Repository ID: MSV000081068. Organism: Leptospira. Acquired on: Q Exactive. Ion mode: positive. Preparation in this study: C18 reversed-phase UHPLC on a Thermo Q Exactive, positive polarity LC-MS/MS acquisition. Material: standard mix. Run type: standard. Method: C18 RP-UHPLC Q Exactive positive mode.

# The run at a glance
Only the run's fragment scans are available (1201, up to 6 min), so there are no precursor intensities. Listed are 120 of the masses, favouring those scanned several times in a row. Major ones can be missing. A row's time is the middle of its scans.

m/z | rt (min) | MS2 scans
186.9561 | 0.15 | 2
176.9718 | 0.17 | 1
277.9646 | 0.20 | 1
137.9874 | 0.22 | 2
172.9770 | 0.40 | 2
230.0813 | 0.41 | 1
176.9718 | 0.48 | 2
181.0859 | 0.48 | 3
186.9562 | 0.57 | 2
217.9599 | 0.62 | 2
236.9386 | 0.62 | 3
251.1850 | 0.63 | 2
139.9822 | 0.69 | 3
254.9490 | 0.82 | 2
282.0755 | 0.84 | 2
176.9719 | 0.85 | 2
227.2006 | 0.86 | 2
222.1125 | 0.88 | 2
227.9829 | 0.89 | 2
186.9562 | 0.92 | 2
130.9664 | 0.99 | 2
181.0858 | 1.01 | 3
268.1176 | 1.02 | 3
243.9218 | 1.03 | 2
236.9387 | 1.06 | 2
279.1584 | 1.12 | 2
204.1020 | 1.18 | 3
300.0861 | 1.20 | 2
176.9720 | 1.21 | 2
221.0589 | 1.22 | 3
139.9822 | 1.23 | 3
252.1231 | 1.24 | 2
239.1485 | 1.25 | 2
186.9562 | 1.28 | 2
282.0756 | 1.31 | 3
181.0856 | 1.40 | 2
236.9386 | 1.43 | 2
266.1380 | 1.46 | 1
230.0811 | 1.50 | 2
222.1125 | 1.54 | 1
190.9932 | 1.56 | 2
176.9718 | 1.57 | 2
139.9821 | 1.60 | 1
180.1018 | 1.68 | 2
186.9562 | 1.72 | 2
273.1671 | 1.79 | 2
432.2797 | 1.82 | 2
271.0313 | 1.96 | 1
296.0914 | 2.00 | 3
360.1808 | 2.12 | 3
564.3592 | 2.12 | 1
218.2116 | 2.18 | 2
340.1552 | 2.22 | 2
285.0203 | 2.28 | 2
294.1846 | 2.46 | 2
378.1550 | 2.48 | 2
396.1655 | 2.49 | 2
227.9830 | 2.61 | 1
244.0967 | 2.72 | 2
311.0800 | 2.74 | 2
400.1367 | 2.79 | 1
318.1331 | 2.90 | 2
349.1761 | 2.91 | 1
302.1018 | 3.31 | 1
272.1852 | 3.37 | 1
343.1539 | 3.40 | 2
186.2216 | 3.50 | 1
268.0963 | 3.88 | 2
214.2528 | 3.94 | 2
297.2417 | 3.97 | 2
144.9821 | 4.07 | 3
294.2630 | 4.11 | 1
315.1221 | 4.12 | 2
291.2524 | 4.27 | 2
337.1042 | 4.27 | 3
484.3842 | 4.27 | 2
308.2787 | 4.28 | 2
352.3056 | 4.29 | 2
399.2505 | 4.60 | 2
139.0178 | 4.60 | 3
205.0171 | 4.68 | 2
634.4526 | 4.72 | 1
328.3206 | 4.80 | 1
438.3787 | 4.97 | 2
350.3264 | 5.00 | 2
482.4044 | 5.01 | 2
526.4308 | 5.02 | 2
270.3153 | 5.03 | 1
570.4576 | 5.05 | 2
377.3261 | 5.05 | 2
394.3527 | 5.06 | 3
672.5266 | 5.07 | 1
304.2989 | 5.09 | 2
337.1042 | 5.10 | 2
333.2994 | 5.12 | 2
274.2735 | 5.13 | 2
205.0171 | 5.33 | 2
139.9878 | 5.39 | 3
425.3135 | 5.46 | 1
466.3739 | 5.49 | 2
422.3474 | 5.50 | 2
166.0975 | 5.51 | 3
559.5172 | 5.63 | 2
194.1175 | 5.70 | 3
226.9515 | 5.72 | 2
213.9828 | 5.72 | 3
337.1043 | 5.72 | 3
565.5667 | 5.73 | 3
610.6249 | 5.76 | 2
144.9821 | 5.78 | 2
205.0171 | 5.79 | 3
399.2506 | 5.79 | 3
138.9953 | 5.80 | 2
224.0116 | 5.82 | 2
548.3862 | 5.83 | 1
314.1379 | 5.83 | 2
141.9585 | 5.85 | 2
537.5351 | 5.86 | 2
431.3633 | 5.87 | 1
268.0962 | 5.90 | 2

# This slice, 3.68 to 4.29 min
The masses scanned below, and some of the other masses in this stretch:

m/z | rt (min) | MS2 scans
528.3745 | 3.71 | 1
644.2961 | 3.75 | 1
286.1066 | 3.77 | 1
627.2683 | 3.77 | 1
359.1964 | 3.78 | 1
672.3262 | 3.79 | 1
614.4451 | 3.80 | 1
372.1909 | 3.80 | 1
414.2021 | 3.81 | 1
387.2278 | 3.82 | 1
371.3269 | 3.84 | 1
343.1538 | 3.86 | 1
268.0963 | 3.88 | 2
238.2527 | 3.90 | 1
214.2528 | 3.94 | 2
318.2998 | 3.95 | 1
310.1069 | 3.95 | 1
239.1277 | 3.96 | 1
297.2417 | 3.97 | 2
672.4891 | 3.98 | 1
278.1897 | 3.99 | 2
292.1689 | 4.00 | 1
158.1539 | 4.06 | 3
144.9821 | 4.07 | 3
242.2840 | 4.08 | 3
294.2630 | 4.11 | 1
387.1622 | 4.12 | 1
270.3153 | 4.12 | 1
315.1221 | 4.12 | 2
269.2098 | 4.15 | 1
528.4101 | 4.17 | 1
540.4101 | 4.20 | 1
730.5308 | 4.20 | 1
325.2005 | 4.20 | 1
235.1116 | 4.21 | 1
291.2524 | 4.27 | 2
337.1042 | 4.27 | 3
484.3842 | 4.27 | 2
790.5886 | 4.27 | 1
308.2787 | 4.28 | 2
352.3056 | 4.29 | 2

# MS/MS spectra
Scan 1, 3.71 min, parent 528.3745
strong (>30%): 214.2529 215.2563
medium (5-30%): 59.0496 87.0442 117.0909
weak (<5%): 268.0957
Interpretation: By mass alone: 87.0442 C4H7O2+, 59.0496 C3H7O+.

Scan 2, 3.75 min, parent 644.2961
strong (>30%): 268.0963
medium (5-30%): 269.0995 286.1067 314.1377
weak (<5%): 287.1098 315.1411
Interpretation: Ion formula probably C36H42N3O8+. Another ion of the same compound would help confirm this.
Peak formulas, by exact mass: 268.0963 C16H14NO3+; 286.1067 C16H16NO4+; 314.1377 C18H20NO4+

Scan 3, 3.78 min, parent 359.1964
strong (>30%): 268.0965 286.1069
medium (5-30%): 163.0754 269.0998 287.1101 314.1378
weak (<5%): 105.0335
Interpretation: Ion formula probably C20H27N2O4+. Much of the strong signal is not assigned to this ion.

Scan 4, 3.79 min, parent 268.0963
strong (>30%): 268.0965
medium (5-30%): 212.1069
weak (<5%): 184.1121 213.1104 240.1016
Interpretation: Composition C16H14NO3+; not identified further. Likely class: Coumarins and derivatives.
Peak formulas, by exact mass: 184.1121 C13H14N+ loss of C3O3; 212.1069 C14H14NO+ loss of C2O2; 240.1016 C15H14NO2+ loss of CO; 268.0965 C16H14NO3+ (precursor)

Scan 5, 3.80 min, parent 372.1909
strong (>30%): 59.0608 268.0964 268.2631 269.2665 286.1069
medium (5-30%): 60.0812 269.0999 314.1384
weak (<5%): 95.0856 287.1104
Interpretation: By mass alone: 60.0812 C3H10N+, 59.0608 C2H7N2+.

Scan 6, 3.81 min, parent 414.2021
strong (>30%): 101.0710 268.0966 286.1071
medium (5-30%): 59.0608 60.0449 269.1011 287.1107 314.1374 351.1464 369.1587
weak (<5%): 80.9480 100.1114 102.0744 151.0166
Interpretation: Candidate ion formulas, none certain: C22H28N3O5+, score 0.56. If right, neutral C22H27N3O5, [M+H]+. If C22H28N3O5+: assigned product ions: 314.1374 C18H20NO4+, 286.1071 C16H16NO4+, 268.0966 C16H14NO3+, 101.0710 C4H9N2O+, 60.0449 C2H6NO+, 59.0608 C2H7N2+.

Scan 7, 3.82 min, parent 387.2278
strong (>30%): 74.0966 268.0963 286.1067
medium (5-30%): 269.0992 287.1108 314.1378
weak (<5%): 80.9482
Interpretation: Ion C22H31N2O4+, likely [M+H]+ of C22H30N2O4; structure open.
Peak formulas, by exact mass: 74.0966 C4H12N+; 286.1067 C16H16NO4+ loss of C6H15N; 314.1378 C18H20NO4+ loss of C4H11N

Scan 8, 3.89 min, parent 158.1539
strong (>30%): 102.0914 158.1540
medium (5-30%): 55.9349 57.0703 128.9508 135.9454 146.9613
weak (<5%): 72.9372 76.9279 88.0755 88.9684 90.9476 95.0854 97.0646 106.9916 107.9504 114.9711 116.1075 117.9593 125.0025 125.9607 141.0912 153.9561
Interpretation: Ion C9H20NO+, likely [M+H]+ of C9H19NO; structure open.
Structure candidates for C9H19NO [M+H]+, most likely first: 3-methyl-N-(2-methylpropyl)butanamide, CC(C)CNC(=O)CC(C)C 0.06; N-(2-methylpropyl)pentanamide, CCCCC(=O)NCC(C)C 0.06; N,N-dibutylformamide, CCCCN(C=O)CCCC 0.05; something else 0.83
Peak formulas, by exact mass: 57.0703 C4H9+ loss of C5H11NO; 88.0755 C4H10NO+ loss of C5H10; 102.0914 C5H12NO+ loss of C4H8; 158.1540 C9H20NO+ (precursor)

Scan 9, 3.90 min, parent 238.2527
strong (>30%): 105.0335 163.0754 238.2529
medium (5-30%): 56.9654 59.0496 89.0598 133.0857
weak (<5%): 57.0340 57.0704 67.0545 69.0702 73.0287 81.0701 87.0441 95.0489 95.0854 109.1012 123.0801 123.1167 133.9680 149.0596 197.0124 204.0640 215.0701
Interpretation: Ion formula probably C16H32N+. The call may need more than this one scan. Much of the strong signal is not assigned to this ion.

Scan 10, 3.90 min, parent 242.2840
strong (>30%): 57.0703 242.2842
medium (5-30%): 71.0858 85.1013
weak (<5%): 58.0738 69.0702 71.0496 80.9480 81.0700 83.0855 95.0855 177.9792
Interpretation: Composition C16H36N+; not identified further. Likely class: Organonitrogen compounds.
Peak formulas, by exact mass: 57.0703 C4H9+ loss of C12H27N; 71.0858 C5H11+ loss of C11H25N; 83.0855 C6H11+; 85.1013 C6H13+ loss of C10H23N; 242.2842 C16H36N+ (precursor)

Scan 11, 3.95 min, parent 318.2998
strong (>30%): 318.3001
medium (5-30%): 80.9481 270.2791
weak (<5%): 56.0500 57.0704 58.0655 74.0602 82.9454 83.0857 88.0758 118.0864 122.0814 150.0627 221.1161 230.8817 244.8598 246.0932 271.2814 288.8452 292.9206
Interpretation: [M+H]+ of C18H39NO3; a weak lead is N,N-bis(2-hydroxyethyl)tetradecan-1-amine oxide, CCCCCCCCCCCCCC[N+]([O-])(CCO)CCO or something close to it. Likely class: Organonitrogen compounds.
Peak formulas, by exact mass: 56.0500 C3H6N+; 57.0704 C4H9+; 58.0655 C3H8N+; 74.0602 C3H8NO+; 83.0857 C6H11+; 88.0758 C4H10NO+; 118.0864 C5H12NO2+; 122.0814 C4H12NO3+ loss of C14H28; 270.2791 C17H36NO+ loss of CH4O2; 318.3001 C18H40NO3+ (precursor)

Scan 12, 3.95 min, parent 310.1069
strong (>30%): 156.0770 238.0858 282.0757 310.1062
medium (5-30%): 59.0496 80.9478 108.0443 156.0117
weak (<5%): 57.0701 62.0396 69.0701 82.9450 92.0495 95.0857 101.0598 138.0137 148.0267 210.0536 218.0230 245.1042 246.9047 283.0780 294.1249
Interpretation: Ion formula probably C18H16NO4+.
Peak formulas, by exact mass: 57.0701 C4H9+; 59.0496 C3H7O+; 69.0701 C5H9+; 92.0495 C6H6N+; 101.0598 C5H9O2+; 108.0443 C6H6NO+; 238.0858 C15H12NO2+ loss of C3H4O2; 282.0757 C16H12NO4+ loss of C2H4; 310.1062 C18H16NO4+ (precursor)

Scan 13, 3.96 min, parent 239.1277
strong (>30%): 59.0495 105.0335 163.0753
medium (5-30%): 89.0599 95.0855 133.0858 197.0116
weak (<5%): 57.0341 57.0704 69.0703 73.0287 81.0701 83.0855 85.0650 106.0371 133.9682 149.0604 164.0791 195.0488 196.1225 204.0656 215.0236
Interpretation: Ion C13H19O4+, likely [M+H]+ of C13H18O4; structure open.
Structure candidates for C13H18O4 [M+H]+, most likely first: 2-[2-(2-methoxyethoxy)ethoxy]-1-phenylethanone, COCCOCCOCC(=O)c1ccccc1 0.14; 1-(2-hydroxypropoxy)propan-2-yl benzoate, CC(O)COCC(C)OC(=O)c1ccccc1 0.09; something else 0.77
Peak formulas, by exact mass: 59.0495 C3H7O+ loss of C10H12O3; 89.0599 C4H9O2+ loss of C9H10O2; 95.0855 C7H11+ loss of C6H8O4; 105.0335 C7H5O+ loss of C6H14O3; 133.0858 C6H13O3+ loss of C7H6O; 163.0753 C10H11O2+ loss of C3H8O2

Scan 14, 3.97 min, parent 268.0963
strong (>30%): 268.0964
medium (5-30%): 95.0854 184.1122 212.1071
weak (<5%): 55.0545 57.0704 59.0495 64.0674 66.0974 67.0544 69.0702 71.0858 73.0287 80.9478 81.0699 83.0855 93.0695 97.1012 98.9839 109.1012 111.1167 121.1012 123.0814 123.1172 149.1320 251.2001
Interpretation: Composition C16H14NO3+; not identified further.

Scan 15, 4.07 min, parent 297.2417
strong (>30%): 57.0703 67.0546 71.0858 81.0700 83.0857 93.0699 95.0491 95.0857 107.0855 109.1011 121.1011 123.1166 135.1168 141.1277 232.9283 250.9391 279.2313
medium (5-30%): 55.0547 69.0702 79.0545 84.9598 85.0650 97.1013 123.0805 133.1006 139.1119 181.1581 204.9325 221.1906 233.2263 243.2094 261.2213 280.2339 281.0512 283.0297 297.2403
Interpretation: Composition C18H33O3+; not identified further.
Peak formulas, by exact mass: 55.0547 C4H7+; 57.0703 C4H9+; 67.0546 C5H7+; 69.0702 C5H9+; 71.0858 C5H11+; 79.0545 C6H7+; 81.0700 C6H9+; 83.0857 C6H11+; 85.0650 C5H9O+; 93.0699 C7H9+; 95.0491 C6H7O+; 95.0857 C7H11+; 97.1013 C7H13+; 107.0855 C8H11+ loss of C10H22O3; 109.1011 C8H13+ loss of C10H20O3; 121.1011 C9H13+ loss of C9H20O3; 123.0805 C8H11O+ loss of C10H22O2; 123.1166 C9H15+ loss of C9H18O3; 133.1006 C10H13+; 135.1168 C10H15+ loss of C8H18O3; 139.1119 C9H15O+ loss of C9H18O2; 141.1277 C9H17O+ loss of C9H16O2; 181.1581 C12H21O+ loss of C6H12O2; 221.1906 C15H25O+ loss of C3H8O2; 233.2263 C17H29+ loss of CH2O2 + H2O; 243.2094 C18H27+ loss of 3 H2O; 261.2213 C18H29O+ loss of 2 H2O; 279.2313 C18H31O2+ loss of H2O; 297.2403 C18H33O3+ (precursor)

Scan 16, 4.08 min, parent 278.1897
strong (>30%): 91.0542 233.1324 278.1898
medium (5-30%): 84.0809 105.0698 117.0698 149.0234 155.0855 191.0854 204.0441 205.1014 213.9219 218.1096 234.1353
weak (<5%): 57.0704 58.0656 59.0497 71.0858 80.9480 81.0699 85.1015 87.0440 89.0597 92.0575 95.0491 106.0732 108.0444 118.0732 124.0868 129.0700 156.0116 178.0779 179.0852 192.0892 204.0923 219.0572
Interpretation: Composition C20H24N+; not identified further. Likely class: Dibenzocycloheptenes.
Peak formulas, by exact mass: 57.0704 C4H9+; 58.0656 C3H8N+; 71.0858 C5H11+; 84.0809 C5H10N+ loss of C15H14; 91.0542 C7H7+ loss of C13H17N; 105.0698 C8H9+ loss of C12H15N; 117.0698 C9H9+ loss of C11H15N; 129.0700 C10H9+ loss of C10H15N; 155.0855 C12H11+ loss of C8H13N; 179.0852 C14H11+ loss of C6H13N; 191.0854 C15H11+ loss of C5H13N; 205.1014 C16H13+ loss of C4H11N; 218.1096 C17H14+•; 233.1324 C18H17+ loss of C2H7N; 278.1898 C20H24N+ (precursor)

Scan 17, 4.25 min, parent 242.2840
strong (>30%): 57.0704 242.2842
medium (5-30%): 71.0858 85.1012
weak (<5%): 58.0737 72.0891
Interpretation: Composition C16H36N+; not identified further. Likely class: Organonitrogen compounds.
Peak formulas, by exact mass: 57.0704 C4H9+ loss of C12H27N; 71.0858 C5H11+ loss of C11H25N; 85.1012 C6H13+ loss of C10H23N; 242.2842 C16H36N+ (precursor)

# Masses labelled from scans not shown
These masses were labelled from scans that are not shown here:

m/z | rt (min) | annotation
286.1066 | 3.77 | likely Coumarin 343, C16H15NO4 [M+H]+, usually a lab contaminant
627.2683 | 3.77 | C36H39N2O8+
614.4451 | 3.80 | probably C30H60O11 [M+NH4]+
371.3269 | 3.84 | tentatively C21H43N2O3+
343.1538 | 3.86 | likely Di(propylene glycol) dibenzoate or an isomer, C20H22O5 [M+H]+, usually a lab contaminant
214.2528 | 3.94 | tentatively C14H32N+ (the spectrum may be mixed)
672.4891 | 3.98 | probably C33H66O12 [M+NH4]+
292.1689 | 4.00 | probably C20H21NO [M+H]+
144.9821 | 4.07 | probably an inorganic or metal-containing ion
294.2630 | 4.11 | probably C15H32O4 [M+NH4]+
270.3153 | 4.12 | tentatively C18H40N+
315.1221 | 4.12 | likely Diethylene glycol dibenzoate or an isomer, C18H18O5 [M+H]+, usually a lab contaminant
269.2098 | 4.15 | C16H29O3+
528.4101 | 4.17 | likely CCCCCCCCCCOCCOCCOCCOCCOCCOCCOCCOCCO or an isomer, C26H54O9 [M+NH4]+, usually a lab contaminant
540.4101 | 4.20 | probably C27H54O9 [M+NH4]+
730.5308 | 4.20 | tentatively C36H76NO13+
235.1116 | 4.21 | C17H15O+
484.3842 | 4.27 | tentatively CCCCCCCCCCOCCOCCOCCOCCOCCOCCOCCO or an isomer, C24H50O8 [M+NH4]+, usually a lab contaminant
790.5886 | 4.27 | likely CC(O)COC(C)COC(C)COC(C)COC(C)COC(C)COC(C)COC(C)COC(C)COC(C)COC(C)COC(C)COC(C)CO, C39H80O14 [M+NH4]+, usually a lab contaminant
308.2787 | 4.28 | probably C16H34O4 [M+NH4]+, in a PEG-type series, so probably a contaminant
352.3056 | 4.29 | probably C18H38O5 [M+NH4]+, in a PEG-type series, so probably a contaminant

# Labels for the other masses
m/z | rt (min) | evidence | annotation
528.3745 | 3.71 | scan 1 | unknown
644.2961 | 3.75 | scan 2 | tentatively C36H42N3O8+
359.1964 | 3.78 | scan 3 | tentatively C20H27N2O4+ (the spectrum may be mixed)
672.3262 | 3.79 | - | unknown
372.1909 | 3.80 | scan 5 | unknown
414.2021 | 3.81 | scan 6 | unknown
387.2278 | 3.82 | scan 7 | probably C22H30N2O4 [M+H]+
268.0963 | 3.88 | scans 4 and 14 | C16H14NO3+
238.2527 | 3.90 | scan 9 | tentatively C16H32N+ (the spectrum may be mixed)
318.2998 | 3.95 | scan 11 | tentatively N,N-bis(2-hydroxyethyl)tetradecan-1-amine oxide or an isomer, C18H39NO3 [M+H]+, usually a lab contaminant
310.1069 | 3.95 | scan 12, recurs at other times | tentatively C18H16NO4+ (perhaps background, or a peak's tail)
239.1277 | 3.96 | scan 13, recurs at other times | probably C13H18O4 [M+H]+ (perhaps background, or a peak's tail)
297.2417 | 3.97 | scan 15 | C18H33O3+
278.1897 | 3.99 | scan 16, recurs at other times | C20H24N+ (perhaps background, or a peak's tail)
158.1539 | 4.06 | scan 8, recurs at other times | probably C9H19NO [M+H]+ (perhaps background, or a peak's tail)
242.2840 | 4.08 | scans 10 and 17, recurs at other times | C16H36N+ (perhaps background, or a peak's tail)
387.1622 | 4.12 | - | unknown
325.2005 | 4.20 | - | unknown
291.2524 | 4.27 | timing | probably [M+H]+ of the molecule that gives 308.2787 (C16H34O4), in a PEG-type series, so probably a contaminant
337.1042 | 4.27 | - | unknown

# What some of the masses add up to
- At 4.28 min, 2 masses probably come from one molecule, C16H34O4, in a PEG-type series, so probably a contaminant: 308.2787 [M+NH4]+ and 291.2524 [M+H]+.